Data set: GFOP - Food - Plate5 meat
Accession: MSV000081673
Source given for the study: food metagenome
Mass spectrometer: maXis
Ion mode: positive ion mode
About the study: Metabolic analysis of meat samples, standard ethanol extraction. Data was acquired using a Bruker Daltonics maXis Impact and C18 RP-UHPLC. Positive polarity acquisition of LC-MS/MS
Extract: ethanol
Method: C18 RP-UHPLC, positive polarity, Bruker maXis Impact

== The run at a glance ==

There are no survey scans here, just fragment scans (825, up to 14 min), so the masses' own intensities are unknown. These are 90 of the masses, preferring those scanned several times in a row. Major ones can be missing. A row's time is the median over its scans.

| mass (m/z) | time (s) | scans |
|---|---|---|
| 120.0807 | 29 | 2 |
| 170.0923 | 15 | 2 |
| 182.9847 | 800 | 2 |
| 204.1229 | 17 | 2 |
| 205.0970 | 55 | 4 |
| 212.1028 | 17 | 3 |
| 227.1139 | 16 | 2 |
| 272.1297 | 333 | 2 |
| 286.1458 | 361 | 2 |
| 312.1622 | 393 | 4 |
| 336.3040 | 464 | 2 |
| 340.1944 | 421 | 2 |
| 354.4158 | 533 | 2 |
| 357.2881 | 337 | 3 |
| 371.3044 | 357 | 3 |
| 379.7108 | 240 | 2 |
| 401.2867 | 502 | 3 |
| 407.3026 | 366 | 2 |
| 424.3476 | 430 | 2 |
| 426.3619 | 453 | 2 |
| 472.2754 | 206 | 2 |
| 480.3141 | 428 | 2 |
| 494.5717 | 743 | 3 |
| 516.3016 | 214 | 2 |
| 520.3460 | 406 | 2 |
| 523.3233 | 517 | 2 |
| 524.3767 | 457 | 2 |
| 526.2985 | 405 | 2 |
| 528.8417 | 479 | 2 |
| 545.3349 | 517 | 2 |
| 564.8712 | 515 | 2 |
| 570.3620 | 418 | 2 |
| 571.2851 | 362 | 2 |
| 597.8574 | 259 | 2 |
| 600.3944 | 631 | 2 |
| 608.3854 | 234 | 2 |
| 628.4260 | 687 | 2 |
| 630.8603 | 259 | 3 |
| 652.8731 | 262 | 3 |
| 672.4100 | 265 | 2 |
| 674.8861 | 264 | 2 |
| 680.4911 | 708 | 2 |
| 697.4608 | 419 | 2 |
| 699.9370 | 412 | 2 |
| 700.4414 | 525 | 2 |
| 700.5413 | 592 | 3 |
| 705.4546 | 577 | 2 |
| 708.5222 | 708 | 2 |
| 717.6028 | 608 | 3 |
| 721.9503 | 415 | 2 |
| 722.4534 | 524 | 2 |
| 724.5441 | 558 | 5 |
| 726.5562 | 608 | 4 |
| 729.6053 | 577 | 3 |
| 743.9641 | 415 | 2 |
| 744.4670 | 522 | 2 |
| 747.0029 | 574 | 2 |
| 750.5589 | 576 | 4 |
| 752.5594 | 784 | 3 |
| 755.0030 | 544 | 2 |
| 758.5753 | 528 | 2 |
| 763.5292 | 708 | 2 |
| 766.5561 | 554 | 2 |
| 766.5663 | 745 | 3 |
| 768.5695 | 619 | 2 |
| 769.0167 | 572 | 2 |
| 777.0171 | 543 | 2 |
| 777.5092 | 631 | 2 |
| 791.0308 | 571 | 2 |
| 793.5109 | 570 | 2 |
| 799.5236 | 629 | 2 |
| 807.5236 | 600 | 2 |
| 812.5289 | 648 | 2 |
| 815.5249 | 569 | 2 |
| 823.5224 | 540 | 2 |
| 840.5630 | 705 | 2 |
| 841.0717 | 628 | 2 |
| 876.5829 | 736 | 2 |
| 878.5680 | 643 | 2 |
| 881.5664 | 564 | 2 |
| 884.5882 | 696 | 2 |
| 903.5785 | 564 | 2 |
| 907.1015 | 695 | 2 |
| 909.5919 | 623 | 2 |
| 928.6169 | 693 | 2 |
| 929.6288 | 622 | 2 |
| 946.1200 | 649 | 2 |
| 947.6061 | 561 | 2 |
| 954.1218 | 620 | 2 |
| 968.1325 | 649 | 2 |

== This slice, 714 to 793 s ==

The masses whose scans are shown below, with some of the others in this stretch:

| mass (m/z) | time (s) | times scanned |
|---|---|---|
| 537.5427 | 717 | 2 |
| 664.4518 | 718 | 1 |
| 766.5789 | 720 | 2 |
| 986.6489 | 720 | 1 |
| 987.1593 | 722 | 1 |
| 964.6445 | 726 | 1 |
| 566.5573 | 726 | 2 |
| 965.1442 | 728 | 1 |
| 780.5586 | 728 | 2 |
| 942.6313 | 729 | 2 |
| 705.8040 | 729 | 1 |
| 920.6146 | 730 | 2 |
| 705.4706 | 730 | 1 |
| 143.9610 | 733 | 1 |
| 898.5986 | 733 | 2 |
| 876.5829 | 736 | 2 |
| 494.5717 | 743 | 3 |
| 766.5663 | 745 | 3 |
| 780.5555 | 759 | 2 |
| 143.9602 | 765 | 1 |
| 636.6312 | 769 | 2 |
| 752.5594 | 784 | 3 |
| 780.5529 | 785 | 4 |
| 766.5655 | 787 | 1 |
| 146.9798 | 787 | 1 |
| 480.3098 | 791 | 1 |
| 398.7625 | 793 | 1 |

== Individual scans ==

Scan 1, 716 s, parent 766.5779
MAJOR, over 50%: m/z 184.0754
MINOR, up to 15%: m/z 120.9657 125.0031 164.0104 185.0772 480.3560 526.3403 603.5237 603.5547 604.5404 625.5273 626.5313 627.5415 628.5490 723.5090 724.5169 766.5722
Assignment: Lipid: PC O-36:5 (C44H80NO7P, [M+H]+). Sum composition; the individual chains are not resolved.
Peak formulas, by exact mass:
m/z 164.0104 C4H7NO4P+
m/z 184.0754 C12H10NO+
m/z 766.5722 C44H81NO7P+ precursor

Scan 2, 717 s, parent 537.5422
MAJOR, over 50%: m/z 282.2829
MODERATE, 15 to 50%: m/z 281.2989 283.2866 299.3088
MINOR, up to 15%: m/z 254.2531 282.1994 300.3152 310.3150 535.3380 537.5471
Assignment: Best ion formula, uncertain: C34H69N2O2+. Some main peaks are unassigned, so the spectrum may be mixed.

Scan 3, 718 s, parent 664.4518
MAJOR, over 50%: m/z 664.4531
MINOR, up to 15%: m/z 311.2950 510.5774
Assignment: Best ion formula, uncertain: C42H64O4P+. The selected precursor is its M+1 isotope peak.

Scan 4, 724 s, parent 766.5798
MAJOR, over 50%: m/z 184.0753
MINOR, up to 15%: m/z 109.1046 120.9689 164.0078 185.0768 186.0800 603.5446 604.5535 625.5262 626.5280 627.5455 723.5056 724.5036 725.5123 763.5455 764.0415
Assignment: Best ion formula, uncertain: C44H81NO7P+. Estimated probability 0.85.
Peak formulas, by exact mass:
m/z 120.9689 C2H2O4P+
m/z 603.5446 C36H76O4P+

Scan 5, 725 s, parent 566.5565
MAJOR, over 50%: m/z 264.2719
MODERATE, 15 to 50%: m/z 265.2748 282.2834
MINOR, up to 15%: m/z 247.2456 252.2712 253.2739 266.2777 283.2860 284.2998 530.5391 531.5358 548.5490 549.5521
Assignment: Best ion formula, uncertain: C36H72NO3+. Another ion of the same compound would help confirm this. Some main peaks are unassigned, so the spectrum may be mixed.

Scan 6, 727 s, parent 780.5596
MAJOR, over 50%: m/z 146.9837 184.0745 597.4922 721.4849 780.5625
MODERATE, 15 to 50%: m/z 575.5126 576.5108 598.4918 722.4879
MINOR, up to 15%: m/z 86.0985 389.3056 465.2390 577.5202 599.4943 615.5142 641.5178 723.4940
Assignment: A weak lead: PC 36:5, C44H78NO8P, [M+H]+. Estimated probability 0.58.
Peak formulas, by exact mass:
m/z 146.9837 C4H4O4P+
m/z 389.3056 C25H41O3+
m/z 465.2390 C25H38O6P+
m/z 577.5202 C37H69O4+
m/z 597.4922 C39H65O4+
m/z 598.4918 C35H69NO4P+
m/z 721.4849 C41H70O8P+ loss of C3H9N
m/z 780.5625 C44H79NO8P+ precursor

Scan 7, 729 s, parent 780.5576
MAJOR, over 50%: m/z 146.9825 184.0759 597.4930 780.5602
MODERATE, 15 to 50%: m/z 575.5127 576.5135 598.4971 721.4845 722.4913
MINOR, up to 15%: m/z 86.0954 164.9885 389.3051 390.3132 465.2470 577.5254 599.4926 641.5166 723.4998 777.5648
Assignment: Best ion formula, uncertain: C44H79NO8P+. Estimated probability 0.58.
Peak formulas, by exact mass:
m/z 86.0954 C5H12N+
m/z 184.0759 C12H10NO+
m/z 389.3051 C25H41O3+
m/z 597.4930 C39H65O4+
m/z 721.4845 C41H70O8P+ loss of C3H9N
m/z 723.4998 C41H72O8P+ loss of C3H7N
m/z 780.5602 C44H79NO8P+ precursor

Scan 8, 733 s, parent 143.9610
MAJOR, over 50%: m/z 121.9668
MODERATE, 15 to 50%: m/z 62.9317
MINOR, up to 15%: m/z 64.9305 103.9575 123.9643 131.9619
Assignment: Likely inorganic or metal-containing ion. Estimated probability 0.80.

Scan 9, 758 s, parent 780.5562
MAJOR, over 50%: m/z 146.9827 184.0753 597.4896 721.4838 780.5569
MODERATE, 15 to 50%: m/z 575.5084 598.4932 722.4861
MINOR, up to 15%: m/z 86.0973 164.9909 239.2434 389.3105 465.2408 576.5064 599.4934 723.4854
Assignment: A weak lead: PC 34:2, C42H80NO8P, [M+Na]+. Estimated probability 0.61.
Peak formulas, by exact mass:
m/z 86.0973 C5H12N+
m/z 465.2408 C23H39NaO6P+
m/z 575.5084 C37H67O4+
m/z 721.4838 C39H71NaO8P+ loss of C3H9N
m/z 780.5569 C42H80NNaO8P+ precursor

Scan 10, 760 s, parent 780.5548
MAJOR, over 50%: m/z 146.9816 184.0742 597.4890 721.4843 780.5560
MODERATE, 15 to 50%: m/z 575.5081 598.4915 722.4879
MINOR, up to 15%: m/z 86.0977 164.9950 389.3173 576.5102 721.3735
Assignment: Composition C42H80NNaO8P+; not identified further. Estimated probability 0.99. Likely class: Glycerophospholipids.
Peak formulas, by exact mass:
m/z 86.0977 C5H12N+
m/z 146.9816 C2H5NaO4P+
m/z 575.5081 C37H67O4+
m/z 721.4843 C39H71NaO8P+ loss of C3H9N
m/z 780.5560 C42H80NNaO8P+ precursor

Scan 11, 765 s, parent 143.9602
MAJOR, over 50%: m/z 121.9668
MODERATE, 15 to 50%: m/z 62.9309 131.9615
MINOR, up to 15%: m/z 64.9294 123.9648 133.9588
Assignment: Likely inorganic or metal-containing ion. Estimated probability 0.80.

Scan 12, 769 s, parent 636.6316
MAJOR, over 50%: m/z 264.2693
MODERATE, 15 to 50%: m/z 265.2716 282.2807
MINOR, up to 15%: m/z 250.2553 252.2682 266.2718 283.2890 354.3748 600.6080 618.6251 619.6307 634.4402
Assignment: ceramide; Cer 18:1;O2/23:0; C41H81NO3; [M+H]+. Double-bond positions are not determined.
Peak formulas, by exact mass:
m/z 250.2553 C17H32N+
m/z 252.2682 C17H34N+
m/z 264.2693 C18H34N+
m/z 282.2807 C18H36NO+
m/z 618.6251 C41H80NO2+ loss of H2O

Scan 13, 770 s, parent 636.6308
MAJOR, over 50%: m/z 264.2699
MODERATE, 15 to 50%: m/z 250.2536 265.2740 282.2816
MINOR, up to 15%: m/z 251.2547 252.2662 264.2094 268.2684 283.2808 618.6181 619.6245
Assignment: Lipid: Cer 18:1;O2/23:0 (C41H81NO3, [M+H]+). Double-bond positions are not determined.
Peak formulas, by exact mass:
m/z 250.2536 C17H32N+
m/z 264.2699 C18H34N+
m/z 282.2816 C18H36NO+
m/z 618.6181 C41H80NO2+ loss of H2O

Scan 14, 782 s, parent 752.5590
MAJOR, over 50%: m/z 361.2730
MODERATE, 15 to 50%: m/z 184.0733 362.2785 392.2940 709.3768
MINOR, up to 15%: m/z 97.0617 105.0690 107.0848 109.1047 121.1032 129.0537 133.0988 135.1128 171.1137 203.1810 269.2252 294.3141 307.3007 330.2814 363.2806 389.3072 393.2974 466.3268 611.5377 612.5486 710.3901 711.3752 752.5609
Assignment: Composition C43H79NO7P+; not identified further. Estimated probability 1.00. Likely class: Glycerophospholipids.
Peak formulas, by exact mass:
m/z 105.0690 C8H9+
m/z 107.0848 C8H11+
m/z 129.0537 C6H9O3+
m/z 184.0733 C5H15NO4P+
m/z 203.1810 C15H23+
m/z 294.3141 C20H40N+
m/z 307.3007 C21H39O+
m/z 361.2730 C23H37O3+
m/z 389.3072 C25H41O3+
m/z 466.3268 C23H49NO6P+
m/z 611.5377 C41H71O3+
m/z 612.5486 C37H75NO3P+
m/z 752.5609 C43H79NO7P+ precursor

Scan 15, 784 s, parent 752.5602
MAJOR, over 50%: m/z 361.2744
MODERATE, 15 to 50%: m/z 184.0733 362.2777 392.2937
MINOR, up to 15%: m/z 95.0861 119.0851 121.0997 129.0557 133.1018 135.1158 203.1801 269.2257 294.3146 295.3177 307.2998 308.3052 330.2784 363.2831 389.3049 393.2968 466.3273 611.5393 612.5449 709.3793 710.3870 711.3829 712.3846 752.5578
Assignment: Composition C43H79NO7P+; not identified further. Estimated probability 1.00.
Peak formulas, by exact mass:
m/z 95.0861 C7H11+
m/z 121.0997 C9H13+
m/z 129.0557 C6H9O3+
m/z 184.0733 C5H15NO4P+
m/z 203.1801 C15H23+
m/z 294.3146 C20H40N+
m/z 307.2998 C21H39O+
m/z 330.2784 C22H36NO+
m/z 361.2744 C23H37O3+
m/z 389.3049 C25H41O3+
m/z 611.5393 C41H71O3+
m/z 752.5578 C43H79NO7P+ precursor

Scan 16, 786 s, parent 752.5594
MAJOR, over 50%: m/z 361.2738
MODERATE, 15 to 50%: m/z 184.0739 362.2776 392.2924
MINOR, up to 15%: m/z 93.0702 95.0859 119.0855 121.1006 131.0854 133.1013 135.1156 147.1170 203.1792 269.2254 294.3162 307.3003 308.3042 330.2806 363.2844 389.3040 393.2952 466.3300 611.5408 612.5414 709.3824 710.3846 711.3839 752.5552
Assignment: Composition C43H79NO7P+; not identified further. Estimated probability 1.00.
Peak formulas, by exact mass:
m/z 119.0855 C9H11+
m/z 184.0739 C5H15NO4P+
m/z 203.1792 C15H23+
m/z 269.2254 C20H29+
m/z 294.3162 C20H40N+
m/z 307.3003 C21H39O+
m/z 361.2738 C23H37O3+
m/z 389.3040 C25H41O3+
m/z 611.5408 C41H71O3+
m/z 752.5552 C43H79NO7P+ precursor

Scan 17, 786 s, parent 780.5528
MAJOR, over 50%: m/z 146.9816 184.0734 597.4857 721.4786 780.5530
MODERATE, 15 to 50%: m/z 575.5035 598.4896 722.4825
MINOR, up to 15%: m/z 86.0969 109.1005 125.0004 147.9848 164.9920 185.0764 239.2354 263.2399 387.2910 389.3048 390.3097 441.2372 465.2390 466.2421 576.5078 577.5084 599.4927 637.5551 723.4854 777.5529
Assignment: Best ion formula, uncertain: C42H80NNaO8P+. Estimated probability 0.62.
Peak formulas, by exact mass:
m/z 86.0969 C5H12N+
m/z 146.9816 C2H5NaO4P+
m/z 164.9920 C2H7NaO5P+
m/z 721.4786 C39H71NaO8P+ loss of C3H9N
m/z 780.5530 C42H80NNaO8P+ precursor

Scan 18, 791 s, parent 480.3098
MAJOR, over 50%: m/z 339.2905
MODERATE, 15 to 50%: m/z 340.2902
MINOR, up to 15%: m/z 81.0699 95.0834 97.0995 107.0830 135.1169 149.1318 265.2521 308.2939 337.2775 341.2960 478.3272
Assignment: lysophosphatidylethanolamine; LPE 18:1; C23H46NO7P; [M+H]+.
Peak formulas, by exact mass:
m/z 81.0699 C6H9+
m/z 265.2521 C18H33O+
m/z 308.2939 C20H38NO+
m/z 339.2905 C21H39O3+

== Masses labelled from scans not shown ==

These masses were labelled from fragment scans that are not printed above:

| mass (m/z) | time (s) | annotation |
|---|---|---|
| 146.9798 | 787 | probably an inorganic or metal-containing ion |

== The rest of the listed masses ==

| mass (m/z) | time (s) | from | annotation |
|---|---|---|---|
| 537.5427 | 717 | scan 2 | tentatively C34H69N2O2+ (the spectrum may be mixed) |
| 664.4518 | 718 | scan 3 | perhaps an isotope peak of C42H64O4P+ |
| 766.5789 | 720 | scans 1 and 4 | PC O-36:5, C44H80NO7P [M+H]+ |
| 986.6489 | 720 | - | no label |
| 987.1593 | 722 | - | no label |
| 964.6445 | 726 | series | probably a PEG-type polymer or detergent, one of a series 44.026 Da apart in neutral mass |
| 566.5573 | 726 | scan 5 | tentatively C36H72NO3+ (the spectrum may be mixed) |
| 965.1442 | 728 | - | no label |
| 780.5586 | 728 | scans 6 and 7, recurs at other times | tentatively PC 36:5, C44H78NO8P [M+H]+ (perhaps background, or a peak's tail) |
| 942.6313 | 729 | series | probably a PEG-type polymer or detergent, one of a series 44.026 Da apart in neutral mass |
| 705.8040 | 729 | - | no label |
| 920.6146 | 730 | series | probably a PEG-type polymer or detergent, one of a series 44.026 Da apart in neutral mass |
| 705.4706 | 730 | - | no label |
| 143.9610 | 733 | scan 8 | probably an inorganic or metal-containing ion |
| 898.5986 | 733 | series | probably a PEG-type polymer or detergent, one of a series 44.026 Da apart in neutral mass |
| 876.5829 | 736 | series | probably a PEG-type polymer or detergent, one of a series 44.026 Da apart in neutral mass |
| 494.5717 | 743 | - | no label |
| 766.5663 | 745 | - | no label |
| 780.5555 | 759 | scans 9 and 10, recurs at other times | tentatively PC 34:2, C42H80NO8P [M+Na]+ (perhaps background, or a peak's tail) |
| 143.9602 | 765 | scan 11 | probably an inorganic or metal-containing ion |
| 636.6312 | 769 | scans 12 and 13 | Cer 18:1;O2/23:0, C41H81NO3 [M+H]+ |
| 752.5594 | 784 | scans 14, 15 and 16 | C43H79NO7P+ |
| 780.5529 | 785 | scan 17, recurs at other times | tentatively C42H80NNaO8P+ (perhaps background, or a peak's tail) |
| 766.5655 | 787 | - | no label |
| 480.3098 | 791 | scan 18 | LPE 18:1, C23H46NO7P [M+H]+ |
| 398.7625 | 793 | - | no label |